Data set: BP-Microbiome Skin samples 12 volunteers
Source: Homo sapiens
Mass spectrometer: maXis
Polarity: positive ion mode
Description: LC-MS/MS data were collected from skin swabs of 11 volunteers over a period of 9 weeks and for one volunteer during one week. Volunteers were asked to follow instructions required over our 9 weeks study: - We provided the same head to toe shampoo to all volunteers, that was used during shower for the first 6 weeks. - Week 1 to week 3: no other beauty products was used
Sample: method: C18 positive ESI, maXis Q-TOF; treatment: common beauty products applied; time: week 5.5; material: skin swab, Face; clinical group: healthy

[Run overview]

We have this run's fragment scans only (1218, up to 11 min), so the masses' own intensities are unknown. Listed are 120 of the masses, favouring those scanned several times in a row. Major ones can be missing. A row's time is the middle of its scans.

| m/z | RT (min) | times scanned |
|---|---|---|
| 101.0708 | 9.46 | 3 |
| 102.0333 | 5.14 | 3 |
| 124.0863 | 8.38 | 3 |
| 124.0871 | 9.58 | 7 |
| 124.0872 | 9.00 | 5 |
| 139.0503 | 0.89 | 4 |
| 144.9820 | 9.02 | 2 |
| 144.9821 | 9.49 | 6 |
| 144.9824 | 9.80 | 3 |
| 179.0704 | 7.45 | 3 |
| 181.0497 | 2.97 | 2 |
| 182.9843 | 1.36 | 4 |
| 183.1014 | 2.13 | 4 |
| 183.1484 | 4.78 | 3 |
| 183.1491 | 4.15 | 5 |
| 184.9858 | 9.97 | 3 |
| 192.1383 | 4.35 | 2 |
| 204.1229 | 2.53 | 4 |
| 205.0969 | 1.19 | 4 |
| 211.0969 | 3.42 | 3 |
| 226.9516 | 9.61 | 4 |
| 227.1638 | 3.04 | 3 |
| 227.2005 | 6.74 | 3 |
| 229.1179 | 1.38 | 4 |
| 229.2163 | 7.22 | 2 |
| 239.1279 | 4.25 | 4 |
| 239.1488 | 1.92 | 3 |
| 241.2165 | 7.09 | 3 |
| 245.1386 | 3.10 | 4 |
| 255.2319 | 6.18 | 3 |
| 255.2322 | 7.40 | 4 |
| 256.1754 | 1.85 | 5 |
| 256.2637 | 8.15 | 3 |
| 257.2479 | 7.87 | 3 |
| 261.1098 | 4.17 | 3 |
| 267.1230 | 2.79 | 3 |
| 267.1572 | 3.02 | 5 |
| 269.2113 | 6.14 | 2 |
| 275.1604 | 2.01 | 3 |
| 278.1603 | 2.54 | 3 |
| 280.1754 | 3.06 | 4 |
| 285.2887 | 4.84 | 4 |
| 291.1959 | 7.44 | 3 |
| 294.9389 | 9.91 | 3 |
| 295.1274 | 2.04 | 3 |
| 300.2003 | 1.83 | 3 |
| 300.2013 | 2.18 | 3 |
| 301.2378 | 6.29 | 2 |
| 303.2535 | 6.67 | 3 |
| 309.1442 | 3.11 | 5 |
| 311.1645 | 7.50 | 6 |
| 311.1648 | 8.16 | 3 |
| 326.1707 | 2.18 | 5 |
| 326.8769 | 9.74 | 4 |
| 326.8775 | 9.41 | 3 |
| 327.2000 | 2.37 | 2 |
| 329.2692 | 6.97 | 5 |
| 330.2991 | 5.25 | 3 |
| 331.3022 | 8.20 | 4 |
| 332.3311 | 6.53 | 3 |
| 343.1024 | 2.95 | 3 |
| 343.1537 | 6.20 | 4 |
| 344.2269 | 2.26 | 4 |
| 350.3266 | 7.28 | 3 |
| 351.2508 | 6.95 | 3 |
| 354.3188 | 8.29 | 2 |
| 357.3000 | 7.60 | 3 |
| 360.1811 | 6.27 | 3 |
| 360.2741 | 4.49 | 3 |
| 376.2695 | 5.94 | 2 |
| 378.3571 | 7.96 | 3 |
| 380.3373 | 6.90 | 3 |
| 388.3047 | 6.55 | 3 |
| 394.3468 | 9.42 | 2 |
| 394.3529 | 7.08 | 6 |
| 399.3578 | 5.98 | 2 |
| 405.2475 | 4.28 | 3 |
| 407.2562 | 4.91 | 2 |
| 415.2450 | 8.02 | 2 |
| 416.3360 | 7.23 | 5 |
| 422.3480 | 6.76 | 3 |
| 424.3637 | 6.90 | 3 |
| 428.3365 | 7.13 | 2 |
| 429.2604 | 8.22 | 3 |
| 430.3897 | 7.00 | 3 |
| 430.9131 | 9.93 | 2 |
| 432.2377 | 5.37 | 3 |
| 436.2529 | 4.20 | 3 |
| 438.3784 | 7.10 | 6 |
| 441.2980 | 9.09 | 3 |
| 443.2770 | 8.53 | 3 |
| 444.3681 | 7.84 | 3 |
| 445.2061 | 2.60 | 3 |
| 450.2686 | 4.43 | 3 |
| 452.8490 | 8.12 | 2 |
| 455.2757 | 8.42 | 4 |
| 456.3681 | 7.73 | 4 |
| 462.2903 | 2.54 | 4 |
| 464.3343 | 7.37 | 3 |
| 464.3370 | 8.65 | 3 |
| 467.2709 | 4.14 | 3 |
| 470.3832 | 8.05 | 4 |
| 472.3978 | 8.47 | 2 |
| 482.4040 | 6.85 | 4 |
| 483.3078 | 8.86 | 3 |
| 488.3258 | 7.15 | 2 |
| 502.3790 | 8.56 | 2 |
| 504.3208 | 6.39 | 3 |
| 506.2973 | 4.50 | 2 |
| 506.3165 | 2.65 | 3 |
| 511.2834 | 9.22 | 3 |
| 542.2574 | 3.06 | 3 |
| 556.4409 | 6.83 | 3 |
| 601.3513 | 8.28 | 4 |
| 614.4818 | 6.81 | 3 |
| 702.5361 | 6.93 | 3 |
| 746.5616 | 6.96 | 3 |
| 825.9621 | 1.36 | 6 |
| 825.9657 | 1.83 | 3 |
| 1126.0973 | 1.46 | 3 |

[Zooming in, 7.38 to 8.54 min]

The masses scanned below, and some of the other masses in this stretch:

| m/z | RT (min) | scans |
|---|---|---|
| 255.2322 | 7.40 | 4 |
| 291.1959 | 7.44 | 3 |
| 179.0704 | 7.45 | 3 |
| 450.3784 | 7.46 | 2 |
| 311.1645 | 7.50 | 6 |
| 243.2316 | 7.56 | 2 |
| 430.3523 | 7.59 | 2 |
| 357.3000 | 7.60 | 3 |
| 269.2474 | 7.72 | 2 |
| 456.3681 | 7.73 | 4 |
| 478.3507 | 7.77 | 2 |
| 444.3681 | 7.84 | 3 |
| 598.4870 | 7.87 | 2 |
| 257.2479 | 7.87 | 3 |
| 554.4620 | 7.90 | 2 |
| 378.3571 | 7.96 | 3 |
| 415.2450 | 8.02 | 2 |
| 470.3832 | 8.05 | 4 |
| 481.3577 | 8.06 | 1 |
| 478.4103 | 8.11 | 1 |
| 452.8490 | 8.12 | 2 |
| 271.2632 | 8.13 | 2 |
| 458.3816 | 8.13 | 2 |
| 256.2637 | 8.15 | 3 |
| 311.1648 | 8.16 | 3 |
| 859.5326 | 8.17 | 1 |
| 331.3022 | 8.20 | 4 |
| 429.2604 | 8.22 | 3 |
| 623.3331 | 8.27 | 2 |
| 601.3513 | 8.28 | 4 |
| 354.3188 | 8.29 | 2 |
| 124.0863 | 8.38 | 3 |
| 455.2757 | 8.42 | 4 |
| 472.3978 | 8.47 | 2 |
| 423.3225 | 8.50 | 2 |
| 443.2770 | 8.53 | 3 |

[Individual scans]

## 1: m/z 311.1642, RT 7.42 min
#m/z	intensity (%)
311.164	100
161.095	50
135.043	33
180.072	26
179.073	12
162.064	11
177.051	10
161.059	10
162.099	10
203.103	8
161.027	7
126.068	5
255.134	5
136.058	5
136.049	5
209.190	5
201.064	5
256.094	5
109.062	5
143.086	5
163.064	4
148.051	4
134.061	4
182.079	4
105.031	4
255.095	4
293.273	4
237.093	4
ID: Tentatively Avobenzone, COc1ccc(C(=O)CC(=O)c2ccc(C(C)(C)C)cc2)cc1 (C20H22O3, [M+H]+). Likely class: Linear 1,3-diarylpropanoids.
Peak formulas, by exact mass:
  311.164: C20H23O3+ (precursor)
  237.093: C16H13O2+ loss of C4H10O
  161.095: C11H13O+
  161.059: C10H9O2+
  143.086: C11H11+
  135.043: C8H7O2+
Chance of each structure for C20H22O3 [M+H]+:
  Avobenzone, COc1ccc(C(=O)CC(=O)c2ccc(C(C)(C)C)cc2)cc1 62%
  something else 38%

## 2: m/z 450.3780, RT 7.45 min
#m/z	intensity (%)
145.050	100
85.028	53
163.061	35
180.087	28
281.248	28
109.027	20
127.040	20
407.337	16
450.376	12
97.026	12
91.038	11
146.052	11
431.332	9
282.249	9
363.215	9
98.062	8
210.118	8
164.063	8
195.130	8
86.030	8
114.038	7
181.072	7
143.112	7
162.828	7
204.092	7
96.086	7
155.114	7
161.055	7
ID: Small ions: 91.038 C3H7O3+, 85.028 C4H5O2+.

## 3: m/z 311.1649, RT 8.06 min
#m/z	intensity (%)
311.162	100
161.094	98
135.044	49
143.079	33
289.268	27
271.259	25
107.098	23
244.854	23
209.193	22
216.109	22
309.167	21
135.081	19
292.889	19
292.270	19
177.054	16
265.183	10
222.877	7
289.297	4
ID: Tentatively Avobenzone, COc1ccc(C(=O)CC(=O)c2ccc(C(C)(C)C)cc2)cc1 (C20H22O3, [M+H]+).

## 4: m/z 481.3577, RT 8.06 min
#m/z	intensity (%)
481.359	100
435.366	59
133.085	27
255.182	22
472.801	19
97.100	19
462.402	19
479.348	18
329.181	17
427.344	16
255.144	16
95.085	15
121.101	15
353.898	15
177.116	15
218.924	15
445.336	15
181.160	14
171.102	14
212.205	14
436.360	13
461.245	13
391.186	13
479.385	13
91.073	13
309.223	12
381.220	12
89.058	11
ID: Mass differences fit 2 H2O to 445.336. Small ions: 97.100 C7H13+.

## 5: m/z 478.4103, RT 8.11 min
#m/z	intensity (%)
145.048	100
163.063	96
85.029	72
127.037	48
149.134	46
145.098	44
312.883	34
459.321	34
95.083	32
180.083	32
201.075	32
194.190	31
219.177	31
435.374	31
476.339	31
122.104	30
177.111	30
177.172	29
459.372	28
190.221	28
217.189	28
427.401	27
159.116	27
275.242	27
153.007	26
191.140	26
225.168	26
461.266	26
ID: Best ion formula, uncertain: C26H56NO6+. Some main peaks are unassigned, so the spectrum may be mixed.

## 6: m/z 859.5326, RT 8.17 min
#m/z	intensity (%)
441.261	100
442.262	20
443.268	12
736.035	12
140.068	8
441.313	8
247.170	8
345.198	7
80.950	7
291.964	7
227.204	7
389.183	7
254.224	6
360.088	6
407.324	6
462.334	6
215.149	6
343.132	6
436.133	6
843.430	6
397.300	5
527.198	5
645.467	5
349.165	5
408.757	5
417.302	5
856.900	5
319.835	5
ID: Ion C50H76NaO10+, likely [2M+Na]+ of C25H38O5; structure open. This ion alone may not settle the call.
Peak formulas, by exact mass:
  417.302: C26H41O4+
  389.183: C18H29O9+
  247.170: C16H23O2+

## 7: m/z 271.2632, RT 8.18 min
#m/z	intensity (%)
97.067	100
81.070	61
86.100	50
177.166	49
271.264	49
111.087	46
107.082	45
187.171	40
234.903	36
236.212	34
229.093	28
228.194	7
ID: Best ion formula, uncertain: C17H35O2+. Some main peaks are unassigned, so the spectrum may be mixed.

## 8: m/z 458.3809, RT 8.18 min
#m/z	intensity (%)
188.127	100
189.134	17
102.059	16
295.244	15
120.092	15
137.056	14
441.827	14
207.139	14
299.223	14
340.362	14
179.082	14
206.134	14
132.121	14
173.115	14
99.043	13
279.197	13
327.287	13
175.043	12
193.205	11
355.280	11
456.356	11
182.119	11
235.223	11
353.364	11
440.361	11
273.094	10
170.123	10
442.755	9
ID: Best ion formula, uncertain: C24H53NNaO5+. This ion alone may not settle the call.

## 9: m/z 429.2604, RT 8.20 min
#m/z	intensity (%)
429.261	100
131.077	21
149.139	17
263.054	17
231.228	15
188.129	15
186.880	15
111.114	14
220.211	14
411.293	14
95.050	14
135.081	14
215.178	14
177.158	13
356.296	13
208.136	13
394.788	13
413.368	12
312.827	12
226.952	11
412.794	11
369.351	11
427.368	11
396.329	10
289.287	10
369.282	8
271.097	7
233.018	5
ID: Small ions: 149.139 C5H17N4O+, 95.050 C6H7O+.

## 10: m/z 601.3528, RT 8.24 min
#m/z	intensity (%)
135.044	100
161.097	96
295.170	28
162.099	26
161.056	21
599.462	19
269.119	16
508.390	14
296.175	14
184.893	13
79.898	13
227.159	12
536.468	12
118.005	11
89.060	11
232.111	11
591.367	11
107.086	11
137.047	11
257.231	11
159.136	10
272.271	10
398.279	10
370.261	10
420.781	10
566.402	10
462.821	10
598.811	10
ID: Small ions: 107.086 C8H11+, 89.060 C4H9O2+.

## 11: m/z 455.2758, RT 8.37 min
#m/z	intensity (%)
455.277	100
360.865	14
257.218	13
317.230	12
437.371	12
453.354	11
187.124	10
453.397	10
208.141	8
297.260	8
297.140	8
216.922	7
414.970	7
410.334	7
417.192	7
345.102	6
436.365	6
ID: Best ion formula, uncertain: C26H40NaO5+. This ion alone may not settle the call.

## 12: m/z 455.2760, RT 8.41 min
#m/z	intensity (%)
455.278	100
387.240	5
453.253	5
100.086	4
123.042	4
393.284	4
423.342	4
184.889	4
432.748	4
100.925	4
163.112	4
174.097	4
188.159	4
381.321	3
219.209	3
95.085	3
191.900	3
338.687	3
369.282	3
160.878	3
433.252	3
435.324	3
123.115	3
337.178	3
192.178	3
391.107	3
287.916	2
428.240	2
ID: Best ion formula, uncertain: C26H40NaO5+. This ion alone may not settle the call.

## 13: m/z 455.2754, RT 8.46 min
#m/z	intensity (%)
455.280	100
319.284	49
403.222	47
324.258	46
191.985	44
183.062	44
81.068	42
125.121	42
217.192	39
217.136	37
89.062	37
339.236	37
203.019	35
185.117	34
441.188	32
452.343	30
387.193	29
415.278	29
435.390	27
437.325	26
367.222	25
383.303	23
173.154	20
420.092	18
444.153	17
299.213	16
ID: Best ion formula, uncertain: C26H40NaO5+. This ion alone may not settle the call.

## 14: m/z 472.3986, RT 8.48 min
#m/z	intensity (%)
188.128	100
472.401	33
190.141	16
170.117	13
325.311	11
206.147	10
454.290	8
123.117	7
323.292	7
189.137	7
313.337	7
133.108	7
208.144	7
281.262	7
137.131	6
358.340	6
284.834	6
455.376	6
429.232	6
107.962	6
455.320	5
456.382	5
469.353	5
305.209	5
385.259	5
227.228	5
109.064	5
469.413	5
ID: Best ion formula, uncertain: C27H54NO5+. A better scan would help confirm this.
Peak formulas, by exact mass:
  472.401: C27H54NO5+ (precursor)
  455.376: C27H51O5+ loss of NH3
  325.311: C21H41O2+
  323.292: C21H39O2+
  188.128: C9H18NO3+
  170.117: C9H16NO2+
  123.117: C9H15+
  109.064: C7H9O+

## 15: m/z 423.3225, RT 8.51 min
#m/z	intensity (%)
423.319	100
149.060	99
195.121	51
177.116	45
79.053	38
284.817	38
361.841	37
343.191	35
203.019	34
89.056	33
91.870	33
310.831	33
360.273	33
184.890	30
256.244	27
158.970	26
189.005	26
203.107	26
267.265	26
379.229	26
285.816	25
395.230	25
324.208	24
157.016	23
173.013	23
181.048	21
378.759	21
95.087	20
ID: Best ion formula, uncertain: C27H44NaO2+. This ion alone may not settle the call. Some main peaks are unassigned, so the spectrum may be mixed.

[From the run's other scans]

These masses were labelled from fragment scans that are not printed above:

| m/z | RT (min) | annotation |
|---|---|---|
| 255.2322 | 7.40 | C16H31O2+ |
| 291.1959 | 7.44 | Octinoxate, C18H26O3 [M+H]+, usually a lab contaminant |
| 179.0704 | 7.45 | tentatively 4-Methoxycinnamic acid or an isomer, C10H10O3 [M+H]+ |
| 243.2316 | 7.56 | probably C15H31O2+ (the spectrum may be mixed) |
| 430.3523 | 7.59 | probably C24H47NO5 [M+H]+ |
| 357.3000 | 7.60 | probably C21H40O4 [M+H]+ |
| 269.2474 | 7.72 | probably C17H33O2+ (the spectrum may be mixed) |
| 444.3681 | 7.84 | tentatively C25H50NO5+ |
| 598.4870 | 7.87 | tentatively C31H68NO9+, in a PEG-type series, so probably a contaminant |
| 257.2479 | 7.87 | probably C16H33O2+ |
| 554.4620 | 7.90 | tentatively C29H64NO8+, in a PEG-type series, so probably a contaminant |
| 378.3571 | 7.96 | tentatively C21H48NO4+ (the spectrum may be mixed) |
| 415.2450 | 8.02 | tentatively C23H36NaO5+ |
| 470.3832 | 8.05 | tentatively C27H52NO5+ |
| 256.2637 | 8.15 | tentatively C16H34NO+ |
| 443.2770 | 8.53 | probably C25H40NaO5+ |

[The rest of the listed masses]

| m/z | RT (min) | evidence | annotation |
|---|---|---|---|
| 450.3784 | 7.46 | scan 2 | unknown |
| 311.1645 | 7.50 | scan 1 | tentatively Avobenzone, C20H22O3 [M+H]+ |
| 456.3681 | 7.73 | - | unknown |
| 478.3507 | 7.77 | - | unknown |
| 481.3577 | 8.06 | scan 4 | unknown |
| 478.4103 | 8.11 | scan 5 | tentatively C26H56NO6+ (the spectrum may be mixed) |
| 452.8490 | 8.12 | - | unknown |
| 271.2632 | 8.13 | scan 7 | tentatively C17H35O2+ (the spectrum may be mixed) |
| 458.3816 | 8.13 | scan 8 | tentatively C24H53NNaO5+ |
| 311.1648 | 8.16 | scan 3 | tentatively Avobenzone, C20H22O3 [M+H]+ |
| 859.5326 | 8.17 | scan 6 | probably C25H38O5 [2M+Na]+ |
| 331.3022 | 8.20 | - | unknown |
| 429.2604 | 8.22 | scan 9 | unknown |
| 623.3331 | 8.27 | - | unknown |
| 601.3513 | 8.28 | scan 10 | unknown |
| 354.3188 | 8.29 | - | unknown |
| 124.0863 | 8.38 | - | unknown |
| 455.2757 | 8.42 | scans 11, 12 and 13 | tentatively C26H40NaO5+ |
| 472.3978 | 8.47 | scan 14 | tentatively C27H54NO5+ |
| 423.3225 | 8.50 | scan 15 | tentatively C27H44NaO2+ (the spectrum may be mixed) |